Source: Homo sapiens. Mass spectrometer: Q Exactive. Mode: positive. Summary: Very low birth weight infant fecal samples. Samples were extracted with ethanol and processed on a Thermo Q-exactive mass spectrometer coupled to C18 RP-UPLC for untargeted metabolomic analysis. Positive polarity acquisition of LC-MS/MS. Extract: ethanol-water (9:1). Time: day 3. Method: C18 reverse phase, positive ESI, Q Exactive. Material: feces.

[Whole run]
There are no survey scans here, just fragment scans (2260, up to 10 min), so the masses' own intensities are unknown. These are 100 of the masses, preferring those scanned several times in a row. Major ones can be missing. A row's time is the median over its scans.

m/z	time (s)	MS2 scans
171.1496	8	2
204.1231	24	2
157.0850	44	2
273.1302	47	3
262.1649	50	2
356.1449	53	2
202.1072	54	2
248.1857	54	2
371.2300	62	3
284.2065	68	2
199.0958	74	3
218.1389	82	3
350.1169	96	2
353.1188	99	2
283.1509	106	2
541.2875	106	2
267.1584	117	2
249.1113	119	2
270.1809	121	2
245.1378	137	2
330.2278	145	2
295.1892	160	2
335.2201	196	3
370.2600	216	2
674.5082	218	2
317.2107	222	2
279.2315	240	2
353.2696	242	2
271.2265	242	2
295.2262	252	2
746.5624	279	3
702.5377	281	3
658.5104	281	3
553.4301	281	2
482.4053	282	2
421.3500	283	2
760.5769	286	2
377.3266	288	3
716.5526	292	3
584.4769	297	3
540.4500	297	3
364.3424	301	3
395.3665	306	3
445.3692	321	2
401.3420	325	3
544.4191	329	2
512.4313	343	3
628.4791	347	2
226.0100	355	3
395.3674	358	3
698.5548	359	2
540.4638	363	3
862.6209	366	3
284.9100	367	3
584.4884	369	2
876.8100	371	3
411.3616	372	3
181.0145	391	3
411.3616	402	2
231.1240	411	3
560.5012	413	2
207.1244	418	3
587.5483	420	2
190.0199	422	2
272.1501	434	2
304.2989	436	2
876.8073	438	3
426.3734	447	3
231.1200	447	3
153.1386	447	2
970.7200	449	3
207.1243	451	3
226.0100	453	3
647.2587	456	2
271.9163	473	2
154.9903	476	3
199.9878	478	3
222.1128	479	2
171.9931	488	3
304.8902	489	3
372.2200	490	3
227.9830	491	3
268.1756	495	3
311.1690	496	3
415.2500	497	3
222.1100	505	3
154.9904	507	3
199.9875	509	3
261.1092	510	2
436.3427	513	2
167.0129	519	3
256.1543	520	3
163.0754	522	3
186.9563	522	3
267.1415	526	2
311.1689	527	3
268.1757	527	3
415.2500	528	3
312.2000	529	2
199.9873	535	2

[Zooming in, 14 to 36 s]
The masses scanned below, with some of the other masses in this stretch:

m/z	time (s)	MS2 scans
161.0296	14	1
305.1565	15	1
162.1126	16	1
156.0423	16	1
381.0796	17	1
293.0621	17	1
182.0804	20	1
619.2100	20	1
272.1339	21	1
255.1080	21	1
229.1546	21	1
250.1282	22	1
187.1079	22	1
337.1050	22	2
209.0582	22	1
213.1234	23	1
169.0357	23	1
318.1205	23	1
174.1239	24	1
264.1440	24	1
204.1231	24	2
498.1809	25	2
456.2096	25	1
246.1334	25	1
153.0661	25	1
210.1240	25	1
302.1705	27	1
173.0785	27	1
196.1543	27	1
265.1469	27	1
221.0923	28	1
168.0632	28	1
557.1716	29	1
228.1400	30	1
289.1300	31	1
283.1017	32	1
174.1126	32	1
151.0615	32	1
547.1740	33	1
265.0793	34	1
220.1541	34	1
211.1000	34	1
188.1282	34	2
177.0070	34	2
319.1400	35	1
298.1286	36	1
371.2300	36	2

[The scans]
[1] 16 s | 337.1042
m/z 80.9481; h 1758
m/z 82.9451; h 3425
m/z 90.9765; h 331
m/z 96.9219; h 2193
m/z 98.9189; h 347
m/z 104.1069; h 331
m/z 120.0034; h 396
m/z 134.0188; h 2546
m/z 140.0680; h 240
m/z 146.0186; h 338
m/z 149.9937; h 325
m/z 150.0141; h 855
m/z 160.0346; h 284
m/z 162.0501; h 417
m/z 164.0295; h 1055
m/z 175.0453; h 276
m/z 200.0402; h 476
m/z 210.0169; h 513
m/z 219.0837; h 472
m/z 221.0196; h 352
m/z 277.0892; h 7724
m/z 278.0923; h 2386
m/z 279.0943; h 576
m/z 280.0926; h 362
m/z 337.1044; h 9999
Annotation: Ion formula probably C18H18NaO5+. Another ion of the same compound would help confirm this. Some main peaks are unassigned, so the spectrum may be mixed.

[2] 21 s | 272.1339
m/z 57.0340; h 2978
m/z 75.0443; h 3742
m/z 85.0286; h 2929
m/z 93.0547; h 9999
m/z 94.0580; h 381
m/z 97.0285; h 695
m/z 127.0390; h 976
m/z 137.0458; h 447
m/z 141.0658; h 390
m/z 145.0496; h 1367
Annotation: Tentatively 2-(alpha-galactosyl)glycerol, OCC(CO)OC1OC(CO)C(O)C(O)C1O or a related isomer (C9H18O8, [M+NH4]+). Class: Glycerolipids.
Peaks:
  57.0340 = C3H5O+
  75.0443 = C3H7O2+
  85.0286 = C4H5O2+
  93.0547 = C3H9O3+
  97.0285 = C5H5O2+
  127.0390 = C6H7O3+
  145.0496 = C6H9O4+

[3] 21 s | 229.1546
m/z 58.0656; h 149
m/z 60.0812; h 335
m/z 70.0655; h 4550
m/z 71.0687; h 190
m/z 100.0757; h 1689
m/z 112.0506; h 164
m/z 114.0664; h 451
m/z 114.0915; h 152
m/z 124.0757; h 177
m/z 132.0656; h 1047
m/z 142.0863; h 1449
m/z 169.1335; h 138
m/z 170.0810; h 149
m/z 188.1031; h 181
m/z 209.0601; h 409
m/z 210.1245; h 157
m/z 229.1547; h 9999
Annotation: Tentatively Tmap, CC(C(=O)N1CCCC1C(=O)[O-])[N+](C)(C)C (C11H21N2O3, [M]+). Class: Carboxylic acids and derivatives.
Ranked candidates for C11H20N2O3 [M]+:
  Tmap, CC(C(=O)N1CCCC1C(=O)[O-])[N+](C)(C)C: 64%
  none of these: 36%
Peaks:
  60.0812 = C3H10N+
  70.0655 = C4H8N+
  100.0757 = C5H10NO+
  132.0656 = C5H10NO3+ (loss of C6H11N)
  142.0863 = C7H12NO2+ (loss of C4H9NO)
  229.1547 = precursor

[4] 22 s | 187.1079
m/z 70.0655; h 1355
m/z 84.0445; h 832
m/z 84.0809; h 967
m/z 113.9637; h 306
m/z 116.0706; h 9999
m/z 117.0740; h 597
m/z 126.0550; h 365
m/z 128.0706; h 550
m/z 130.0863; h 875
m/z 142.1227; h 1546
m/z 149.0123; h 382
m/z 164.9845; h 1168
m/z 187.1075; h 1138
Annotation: Likely formula C8H14N2O3 ([M+H]+, ion C8H15N2O3+). Class: Carboxylic acids and derivatives.
Ranked candidates for C8H14N2O3 [M+H]+:
  Alanyl-proline, CC(N)C(=O)N1CCCC1C(=O)O: 52%
  none of these: 48%
Peaks:
  70.0655 = C4H8N+
  84.0445 = C4H6NO+
  84.0809 = C5H10N+
  116.0706 = C5H10NO2+ (loss of C3H5NO)
  128.0706 = C6H10NO2+ (loss of C2H5NO)
  130.0863 = C6H12NO2+ (loss of C2H3NO)
  187.1075 = precursor

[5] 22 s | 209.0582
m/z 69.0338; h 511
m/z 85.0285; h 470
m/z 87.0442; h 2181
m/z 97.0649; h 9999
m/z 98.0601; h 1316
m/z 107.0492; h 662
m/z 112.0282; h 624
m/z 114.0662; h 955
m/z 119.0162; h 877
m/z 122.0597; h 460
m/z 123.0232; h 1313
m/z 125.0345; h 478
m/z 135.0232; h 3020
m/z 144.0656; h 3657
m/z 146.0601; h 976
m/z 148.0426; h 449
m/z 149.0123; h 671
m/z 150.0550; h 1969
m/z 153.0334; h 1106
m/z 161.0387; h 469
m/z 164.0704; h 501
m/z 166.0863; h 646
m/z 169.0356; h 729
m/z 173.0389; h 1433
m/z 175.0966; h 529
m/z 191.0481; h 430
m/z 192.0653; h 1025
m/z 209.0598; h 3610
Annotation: Likely calcium adduct ion: CaC8H13N2O2+.

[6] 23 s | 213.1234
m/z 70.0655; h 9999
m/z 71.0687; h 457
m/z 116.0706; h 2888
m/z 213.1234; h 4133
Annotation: Likely Pro-Pro, O=C(O)C1CCCN1C(=O)C1CCCN1 or a close isomer (C10H16N2O3, [M+H]+). Class: Carboxylic acids and derivatives.
Peaks:
  70.0655 = C4H8N+
  116.0706 = C5H10NO2+ (loss of C5H7NO)
  213.1234 = precursor

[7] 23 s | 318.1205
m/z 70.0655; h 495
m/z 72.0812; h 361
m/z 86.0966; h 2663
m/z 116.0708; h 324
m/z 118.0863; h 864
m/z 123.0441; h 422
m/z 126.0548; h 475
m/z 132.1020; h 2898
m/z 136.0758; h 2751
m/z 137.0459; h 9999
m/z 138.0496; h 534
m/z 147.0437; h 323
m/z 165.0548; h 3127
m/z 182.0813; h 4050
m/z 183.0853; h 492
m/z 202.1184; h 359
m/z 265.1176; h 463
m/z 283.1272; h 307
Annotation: Low-mass fragments fit 118.0863 C5H12NO2+, 86.0966 C5H12N+. No confident formula. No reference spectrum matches.

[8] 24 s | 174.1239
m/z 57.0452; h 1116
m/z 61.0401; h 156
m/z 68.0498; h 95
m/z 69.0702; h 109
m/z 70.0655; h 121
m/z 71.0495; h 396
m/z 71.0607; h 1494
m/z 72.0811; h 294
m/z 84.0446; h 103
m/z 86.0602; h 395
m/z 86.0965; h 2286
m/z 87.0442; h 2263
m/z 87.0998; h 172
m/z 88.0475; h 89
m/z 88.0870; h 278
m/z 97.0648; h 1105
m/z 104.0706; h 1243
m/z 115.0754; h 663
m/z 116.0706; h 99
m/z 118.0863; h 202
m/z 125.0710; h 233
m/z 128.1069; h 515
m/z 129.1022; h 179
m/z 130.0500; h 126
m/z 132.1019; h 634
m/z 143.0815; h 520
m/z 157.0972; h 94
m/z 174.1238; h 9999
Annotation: Likely formula C7H15N3O2 ([M+H]+, ion C7H16N3O2+).
Ranked candidates for C7H15N3O2 [M+H]+:
  CN=C(NC)NCCCC(=O)O (in silico): 22%
  none of these: 78%
Peaks:
  57.0452 = C2H5N2+
  68.0498 = C4H6N+
  69.0702 = C5H9+
  70.0655 = C4H8N+
  71.0495 = C4H7O+
  71.0607 = C3H7N2+
  72.0811 = C4H10N+
  84.0446 = C4H6NO+ (loss of C3H10N2O)
  86.0602 = C4H8NO+ (loss of C3H8N2O)
  86.0965 = C5H12N+ (loss of C2H4N2O2)
  87.0442 = C4H7O2+ (loss of C3H9N3)
  88.0870 = C3H10N3+ (loss of C4H6O2)
  97.0648 = C6H9O+ (loss of CH7N3O)
  104.0706 = C4H10NO2+ (loss of C3H6N2)
  115.0754 = C6H11O2+ (loss of CH5N3)
  116.0706 = C5H10NO2+ (loss of C2H6N2)
  118.0863 = C5H12NO2+ (loss of C2H4N2)
  125.0710 = C6H9N2O+
  129.1022 = C6H13N2O+ (loss of CH3NO)
  132.1019 = C6H14NO2+ (loss of CH2N2)
  143.0815 = C6H11N2O2+ (loss of CH5N)
  157.0972 = C7H13N2O2+ (loss of NH3)
  174.1238 = precursor

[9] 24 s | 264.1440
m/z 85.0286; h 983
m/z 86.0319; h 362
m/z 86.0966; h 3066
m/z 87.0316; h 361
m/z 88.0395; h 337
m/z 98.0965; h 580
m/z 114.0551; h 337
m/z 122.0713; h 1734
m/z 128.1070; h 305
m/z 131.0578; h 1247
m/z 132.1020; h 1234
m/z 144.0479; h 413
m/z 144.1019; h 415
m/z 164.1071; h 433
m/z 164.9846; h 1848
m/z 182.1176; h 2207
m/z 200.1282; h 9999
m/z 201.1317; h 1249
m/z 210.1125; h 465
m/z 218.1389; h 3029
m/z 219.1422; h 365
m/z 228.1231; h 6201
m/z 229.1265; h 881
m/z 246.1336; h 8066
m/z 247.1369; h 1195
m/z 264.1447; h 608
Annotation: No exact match. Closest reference: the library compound, CC(C)CC(NC(C=O)C(O)C(O)C(O)CO)C(=O)O ([M+H]+ 294.1547), shifted by -30.0106 (-CH2O). Formula C11H21NO6, [M+H]+. Treat the relationship as a lead only.
Peaks:
  85.0286 = C4H5O2+
  86.0966 = C5H12N+
  88.0395 = C3H6NO2+
  98.0965 = C6H12N+
  114.0551 = C5H8NO2+
  128.1070 = C7H14NO+
  132.1020 = C6H14NO2+
  144.1019 = C7H14NO2+
  164.1071 = C10H14NO+
  182.1176 = C10H16NO2+
  200.1282 = C10H18NO3+ (loss of CH2O2 + H2O)
  210.1125 = C11H16NO3+ (loss of 3 H2O)
  218.1389 = C10H20NO4+ (loss of CH2O2)
  228.1231 = C11H18NO4+ (loss of 2 H2O)
  246.1336 = C11H20NO5+ (loss of H2O)
  264.1447 = precursor

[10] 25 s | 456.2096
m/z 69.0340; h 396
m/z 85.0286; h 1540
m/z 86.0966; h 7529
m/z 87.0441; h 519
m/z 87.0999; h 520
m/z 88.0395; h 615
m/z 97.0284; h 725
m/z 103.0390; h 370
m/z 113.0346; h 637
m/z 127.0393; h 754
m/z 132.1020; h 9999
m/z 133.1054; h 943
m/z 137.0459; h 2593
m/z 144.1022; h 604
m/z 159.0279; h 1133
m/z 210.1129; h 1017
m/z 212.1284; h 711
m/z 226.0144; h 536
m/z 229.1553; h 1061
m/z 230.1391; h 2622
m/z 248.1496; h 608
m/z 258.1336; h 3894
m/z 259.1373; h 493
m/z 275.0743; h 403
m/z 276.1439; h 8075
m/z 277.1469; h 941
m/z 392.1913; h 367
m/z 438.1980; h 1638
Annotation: Likely formula C18H33NO12 ([M+H]+, ion C18H34NO12+).
Ranked candidates for C18H33NO12 [M+H]+:
  CC(C)CC(NCC1(O)OC(CO)C(OC2OC(CO)C(O)C(O)C2O)C1O)C(=O)O: 10%
  CC(C)CC(NCC1(O)OCC(O)C(OC2OC(CO)C(O)C(O)C2O)C1O)C(=O)O: 8%
  none of these: 82%
Peaks:
  85.0286 = C4H5O2+
  86.0966 = C5H12N+
  87.0441 = C4H7O2+
  88.0395 = C3H6NO2+
  97.0284 = C5H5O2+
  127.0393 = C6H7O3+
  132.1020 = C6H14NO2+
  144.1022 = C7H14NO2+
  159.0279 = C6H7O5+
  210.1129 = C11H16NO3+
  212.1284 = C11H18NO3+
  230.1391 = C11H20NO4+
  248.1496 = C11H22NO5+
  258.1336 = C12H20NO5+
  276.1439 = C12H22NO6+
  438.1980 = C18H32NO11+ (loss of H2O)

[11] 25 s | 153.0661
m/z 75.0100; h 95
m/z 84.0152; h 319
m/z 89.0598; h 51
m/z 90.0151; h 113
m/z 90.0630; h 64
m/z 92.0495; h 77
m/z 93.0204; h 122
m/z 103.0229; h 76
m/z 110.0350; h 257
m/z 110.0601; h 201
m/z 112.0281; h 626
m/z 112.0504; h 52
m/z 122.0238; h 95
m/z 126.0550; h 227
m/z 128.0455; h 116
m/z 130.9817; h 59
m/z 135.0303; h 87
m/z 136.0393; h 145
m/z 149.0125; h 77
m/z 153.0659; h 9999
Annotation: Likely formula C7H8N2O2 ([M+H]+, ion C7H9N2O2+).

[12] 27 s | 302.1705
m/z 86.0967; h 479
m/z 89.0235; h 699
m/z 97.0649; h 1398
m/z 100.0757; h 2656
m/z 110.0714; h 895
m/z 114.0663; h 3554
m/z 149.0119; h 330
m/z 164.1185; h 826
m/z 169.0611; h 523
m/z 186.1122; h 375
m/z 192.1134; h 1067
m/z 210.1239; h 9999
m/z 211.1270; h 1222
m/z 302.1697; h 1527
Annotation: Likely formula C13H23N3O5 ([M+H]+, ion C13H24N3O5+). A better scan would help confirm this.
Ranked candidates for C13H23N3O5 [M+H]+:
  Pro-Val-Ser, CC(C)C(NC(=O)C1CCCN1)C(=O)NC(CO)C(=O)O: 36%
  none of these: 64%
Peaks:
  86.0967 = C5H12N+
  89.0235 = C3H5O3+
  97.0649 = C6H9O+
  100.0757 = C5H10NO+
  110.0714 = C5H8N3+
  114.0663 = C4H8N3O+
  164.1185 = C9H14N3+
  169.0611 = C7H9N2O3+
  192.1134 = C10H14N3O+
  210.1239 = C10H16N3O2+ (loss of C3H8O3)
  302.1697 = precursor

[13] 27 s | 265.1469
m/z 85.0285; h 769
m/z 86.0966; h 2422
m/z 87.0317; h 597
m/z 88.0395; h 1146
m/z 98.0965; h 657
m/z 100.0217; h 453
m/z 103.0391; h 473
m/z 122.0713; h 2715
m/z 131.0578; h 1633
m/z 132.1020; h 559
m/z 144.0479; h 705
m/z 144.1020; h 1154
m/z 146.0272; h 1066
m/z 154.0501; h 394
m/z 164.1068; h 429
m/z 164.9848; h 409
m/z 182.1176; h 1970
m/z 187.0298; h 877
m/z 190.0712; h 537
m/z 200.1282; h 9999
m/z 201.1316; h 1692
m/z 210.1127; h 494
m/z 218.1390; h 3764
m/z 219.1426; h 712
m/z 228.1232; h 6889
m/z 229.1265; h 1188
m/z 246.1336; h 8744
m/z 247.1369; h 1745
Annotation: Likely formula C11H21NO6 ([M+H]+, ion C11H22NO6+). Class: Carboxylic acids and derivatives. What was isolated is the M+1 isotope of that ion.

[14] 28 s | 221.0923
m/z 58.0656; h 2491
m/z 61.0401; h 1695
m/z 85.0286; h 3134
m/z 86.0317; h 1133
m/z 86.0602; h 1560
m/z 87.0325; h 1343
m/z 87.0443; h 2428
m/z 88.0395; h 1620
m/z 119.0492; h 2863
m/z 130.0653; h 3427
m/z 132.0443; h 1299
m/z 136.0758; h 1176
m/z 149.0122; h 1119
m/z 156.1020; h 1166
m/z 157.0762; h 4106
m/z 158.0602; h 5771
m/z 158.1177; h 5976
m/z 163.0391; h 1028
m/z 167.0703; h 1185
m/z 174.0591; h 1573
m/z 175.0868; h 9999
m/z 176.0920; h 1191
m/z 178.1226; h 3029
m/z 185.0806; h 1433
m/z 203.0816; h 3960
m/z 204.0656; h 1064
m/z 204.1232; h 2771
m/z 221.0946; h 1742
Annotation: Tentatively Oxindolylalanine, NC(CC1C(=O)Nc2ccccc21)C(=O)O (C11H12N2O3, [M+H]+).
Ranked candidates for C11H12N2O3 [M+H]+:
  Oxindolylalanine, NC(CC1C(=O)Nc2ccccc21)C(=O)O: 63%
  2-amino-3-(3-hydroxyindol-3-yl)propanoic acid, NC(CC1(O)C=Nc2ccccc21)C(=O)O: 4%
  none of these: 33%
Peaks:
  58.0656 = C3H8N+
  85.0286 = C4H5O2+
  86.0602 = C4H8NO+
  87.0443 = C4H7O2+
  88.0395 = C3H6NO2+
  119.0492 = C8H7O+
  130.0653 = C9H8N+ (loss of C2H5NO3)
  132.0443 = C8H6NO+ (loss of C3H7NO2)
  136.0758 = C8H10NO+ (loss of C3H3NO2)
  157.0762 = C10H9N2+ (loss of CH2O2 + H2O)
  158.0602 = C10H8NO+ (loss of CH5NO2)
  163.0391 = C9H7O3+ (loss of C2H6N2)
  167.0703 = C9H11O3+ (loss of C2H2N2)
  175.0868 = C10H11N2O+ (loss of CH2O2)
  203.0816 = C11H11N2O2+ (loss of H2O)
  204.0656 = C11H10NO3+ (loss of NH3)
  221.0946 = precursor

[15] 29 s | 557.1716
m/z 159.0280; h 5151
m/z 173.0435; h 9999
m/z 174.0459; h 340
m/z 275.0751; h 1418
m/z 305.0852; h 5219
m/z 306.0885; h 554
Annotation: Ranked ion formulas (unconfirmed): C21H33O17+ 0.42. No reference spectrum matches.

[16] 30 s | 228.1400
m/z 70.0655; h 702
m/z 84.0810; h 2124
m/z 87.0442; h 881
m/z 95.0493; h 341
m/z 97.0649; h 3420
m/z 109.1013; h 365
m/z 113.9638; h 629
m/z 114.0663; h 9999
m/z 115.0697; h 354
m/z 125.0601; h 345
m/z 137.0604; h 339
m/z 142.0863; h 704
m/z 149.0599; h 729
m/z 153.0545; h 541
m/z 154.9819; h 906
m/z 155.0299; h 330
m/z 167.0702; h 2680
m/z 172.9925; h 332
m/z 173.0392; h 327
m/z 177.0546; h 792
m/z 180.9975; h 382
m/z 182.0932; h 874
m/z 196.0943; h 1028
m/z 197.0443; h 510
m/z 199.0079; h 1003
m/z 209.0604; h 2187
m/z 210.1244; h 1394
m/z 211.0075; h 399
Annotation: Low-mass fragments fit 84.0810 C5H10N+, 70.0655 C4H8N+. No confident formula. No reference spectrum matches.

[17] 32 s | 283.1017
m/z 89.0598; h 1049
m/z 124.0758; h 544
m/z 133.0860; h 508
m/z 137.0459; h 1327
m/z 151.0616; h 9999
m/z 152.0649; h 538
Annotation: Ion formula probably C11H15N4O5+. A better scan would help confirm this.
Ranked candidates for C11H14N4O5 [M+H]+:
  1-Methylinosine, Cn1cnc2c(ncn2C2OC(CO)C(O)C2O)c1=O: 16%
  6-O-methylinosine, COc1ncnc2c1ncn2C1OC(CO)C(O)C1O: 12%
  Cn1cnc(=O)c2ncn(C3OC(CO)C(O)C3O)c21: 3%
  dehydrocoformycin, O=C1CNC=Nc2c1ncn2C1OC(CO)C(O)C1O: 3%
  none of these: 66%
Peaks:
  89.0598 = C4H9O2+
  124.0758 = C7H10NO+
  137.0459 = C5H5N4O+
  151.0616 = C6H7N4O+

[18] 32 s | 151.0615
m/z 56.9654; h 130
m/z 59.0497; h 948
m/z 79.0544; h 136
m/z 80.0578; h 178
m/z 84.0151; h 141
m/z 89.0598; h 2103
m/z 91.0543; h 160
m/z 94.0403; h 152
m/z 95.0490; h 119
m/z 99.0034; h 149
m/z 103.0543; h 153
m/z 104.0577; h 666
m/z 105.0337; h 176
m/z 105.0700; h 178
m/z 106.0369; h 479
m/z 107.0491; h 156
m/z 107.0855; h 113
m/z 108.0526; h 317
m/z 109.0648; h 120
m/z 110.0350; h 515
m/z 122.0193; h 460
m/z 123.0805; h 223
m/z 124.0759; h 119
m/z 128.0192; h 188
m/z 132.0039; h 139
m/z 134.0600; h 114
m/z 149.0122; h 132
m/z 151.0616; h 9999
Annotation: Likely formula C6H6N4O ([M+H]+, ion C6H7N4O+).

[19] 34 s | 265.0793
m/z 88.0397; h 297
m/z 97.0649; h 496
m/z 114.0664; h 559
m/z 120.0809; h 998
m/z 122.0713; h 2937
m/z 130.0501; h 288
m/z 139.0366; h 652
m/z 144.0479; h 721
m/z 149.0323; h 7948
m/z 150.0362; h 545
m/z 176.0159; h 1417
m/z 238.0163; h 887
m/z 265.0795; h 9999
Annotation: Likely Thymidine, Cc1cn(C2CC(O)C(CO)O2)c(=O)[nH]c1=O (C10H14N2O5, [M+Na]+). Class: Pyrimidine nucleosides.
Ranked candidates for C10H14N2O5 [M+Na]+:
  Thymidine, Cc1cn(C2CC(O)C(CO)O2)c(=O)[nH]c1=O: 71%
  none of these: 29%
Peaks:
  97.0649 = C6H9O+
  120.0809 = C8H10N+
  139.0366 = C5H8NaO3+
  149.0323 = C5H6N2NaO2+
  265.0795 = precursor

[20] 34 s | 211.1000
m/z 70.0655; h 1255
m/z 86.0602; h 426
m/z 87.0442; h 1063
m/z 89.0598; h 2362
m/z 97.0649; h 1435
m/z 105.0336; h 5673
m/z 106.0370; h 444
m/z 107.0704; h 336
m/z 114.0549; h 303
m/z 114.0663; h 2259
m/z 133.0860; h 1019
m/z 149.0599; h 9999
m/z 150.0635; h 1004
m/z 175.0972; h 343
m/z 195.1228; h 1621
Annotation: Low-mass fragments fit 89.0598 C4H9O2+, 70.0655 C4H8N+. No confident formula. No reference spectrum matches.

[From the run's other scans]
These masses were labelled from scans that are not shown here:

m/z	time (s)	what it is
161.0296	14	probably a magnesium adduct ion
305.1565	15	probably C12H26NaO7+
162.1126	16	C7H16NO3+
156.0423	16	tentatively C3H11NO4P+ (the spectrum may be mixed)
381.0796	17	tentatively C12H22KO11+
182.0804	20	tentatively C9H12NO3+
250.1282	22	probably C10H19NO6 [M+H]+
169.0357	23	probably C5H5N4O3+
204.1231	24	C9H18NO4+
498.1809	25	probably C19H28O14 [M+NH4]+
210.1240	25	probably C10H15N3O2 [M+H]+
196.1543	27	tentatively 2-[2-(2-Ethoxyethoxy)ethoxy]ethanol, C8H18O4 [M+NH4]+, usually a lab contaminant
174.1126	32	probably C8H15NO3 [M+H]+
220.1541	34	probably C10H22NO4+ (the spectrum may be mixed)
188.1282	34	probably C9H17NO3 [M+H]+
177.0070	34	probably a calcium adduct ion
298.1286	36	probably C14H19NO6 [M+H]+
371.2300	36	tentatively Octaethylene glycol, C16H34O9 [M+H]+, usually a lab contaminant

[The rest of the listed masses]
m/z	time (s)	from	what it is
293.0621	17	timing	probably [M+K]+ of the molecule that gives 272.1339 (tentatively 2-(alpha-galactosyl)glycerol or an isomer)
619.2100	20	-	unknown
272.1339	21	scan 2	tentatively 2-(alpha-galactosyl)glycerol or an isomer, C9H18O8 [M+NH4]+
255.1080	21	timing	probably [M+H]+ of the molecule that gives 272.1339 (tentatively 2-(alpha-galactosyl)glycerol or an isomer)
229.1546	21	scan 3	tentatively Tmap, C11H21N2O3 [M]+
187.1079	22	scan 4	probably C8H14N2O3 [M+H]+
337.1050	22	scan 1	tentatively C18H18NaO5+ (the spectrum may be mixed)
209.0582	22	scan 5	probably a calcium adduct ion
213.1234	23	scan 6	likely Pro-Pro or an isomer, C10H16N2O3 [M+H]+
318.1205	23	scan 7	unknown
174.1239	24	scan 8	probably C7H15N3O2 [M+H]+
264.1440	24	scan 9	probably C11H21NO6 [M+H]+
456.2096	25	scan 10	probably C18H33NO12 [M+H]+
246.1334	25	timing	probably [M+H-H2O]+ of the molecule that gives 264.1440 (C11H21NO6)
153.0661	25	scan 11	probably C7H8N2O2 [M+H]+
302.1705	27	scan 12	probably C13H23N3O5 [M+H]+
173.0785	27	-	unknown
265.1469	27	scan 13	perhaps an isotope peak of C11H22NO6+
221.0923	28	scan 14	tentatively Oxindolylalanine, C11H12N2O3 [M+H]+
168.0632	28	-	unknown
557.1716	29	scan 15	unknown
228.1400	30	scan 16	unknown
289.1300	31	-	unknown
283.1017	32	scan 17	tentatively C11H15N4O5+
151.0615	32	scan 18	probably C6H6N4O [M+H]+
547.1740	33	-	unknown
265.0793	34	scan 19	likely Thymidine, C10H14N2O5 [M+Na]+
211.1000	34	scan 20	unknown
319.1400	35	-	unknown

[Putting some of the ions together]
- At 21 s, 3 masses probably come from one molecule, tentatively 2-(alpha-galactosyl)glycerol or an isomer (C9H18O8): 272.1339 [M+NH4]+, 255.1080 [M+H]+ and 293.0621 [M+K]+.
- At 24 s, 2 masses probably come from one molecule, C11H21NO6: 264.1440 [M+H]+ and 246.1334 [M+H-H2O]+.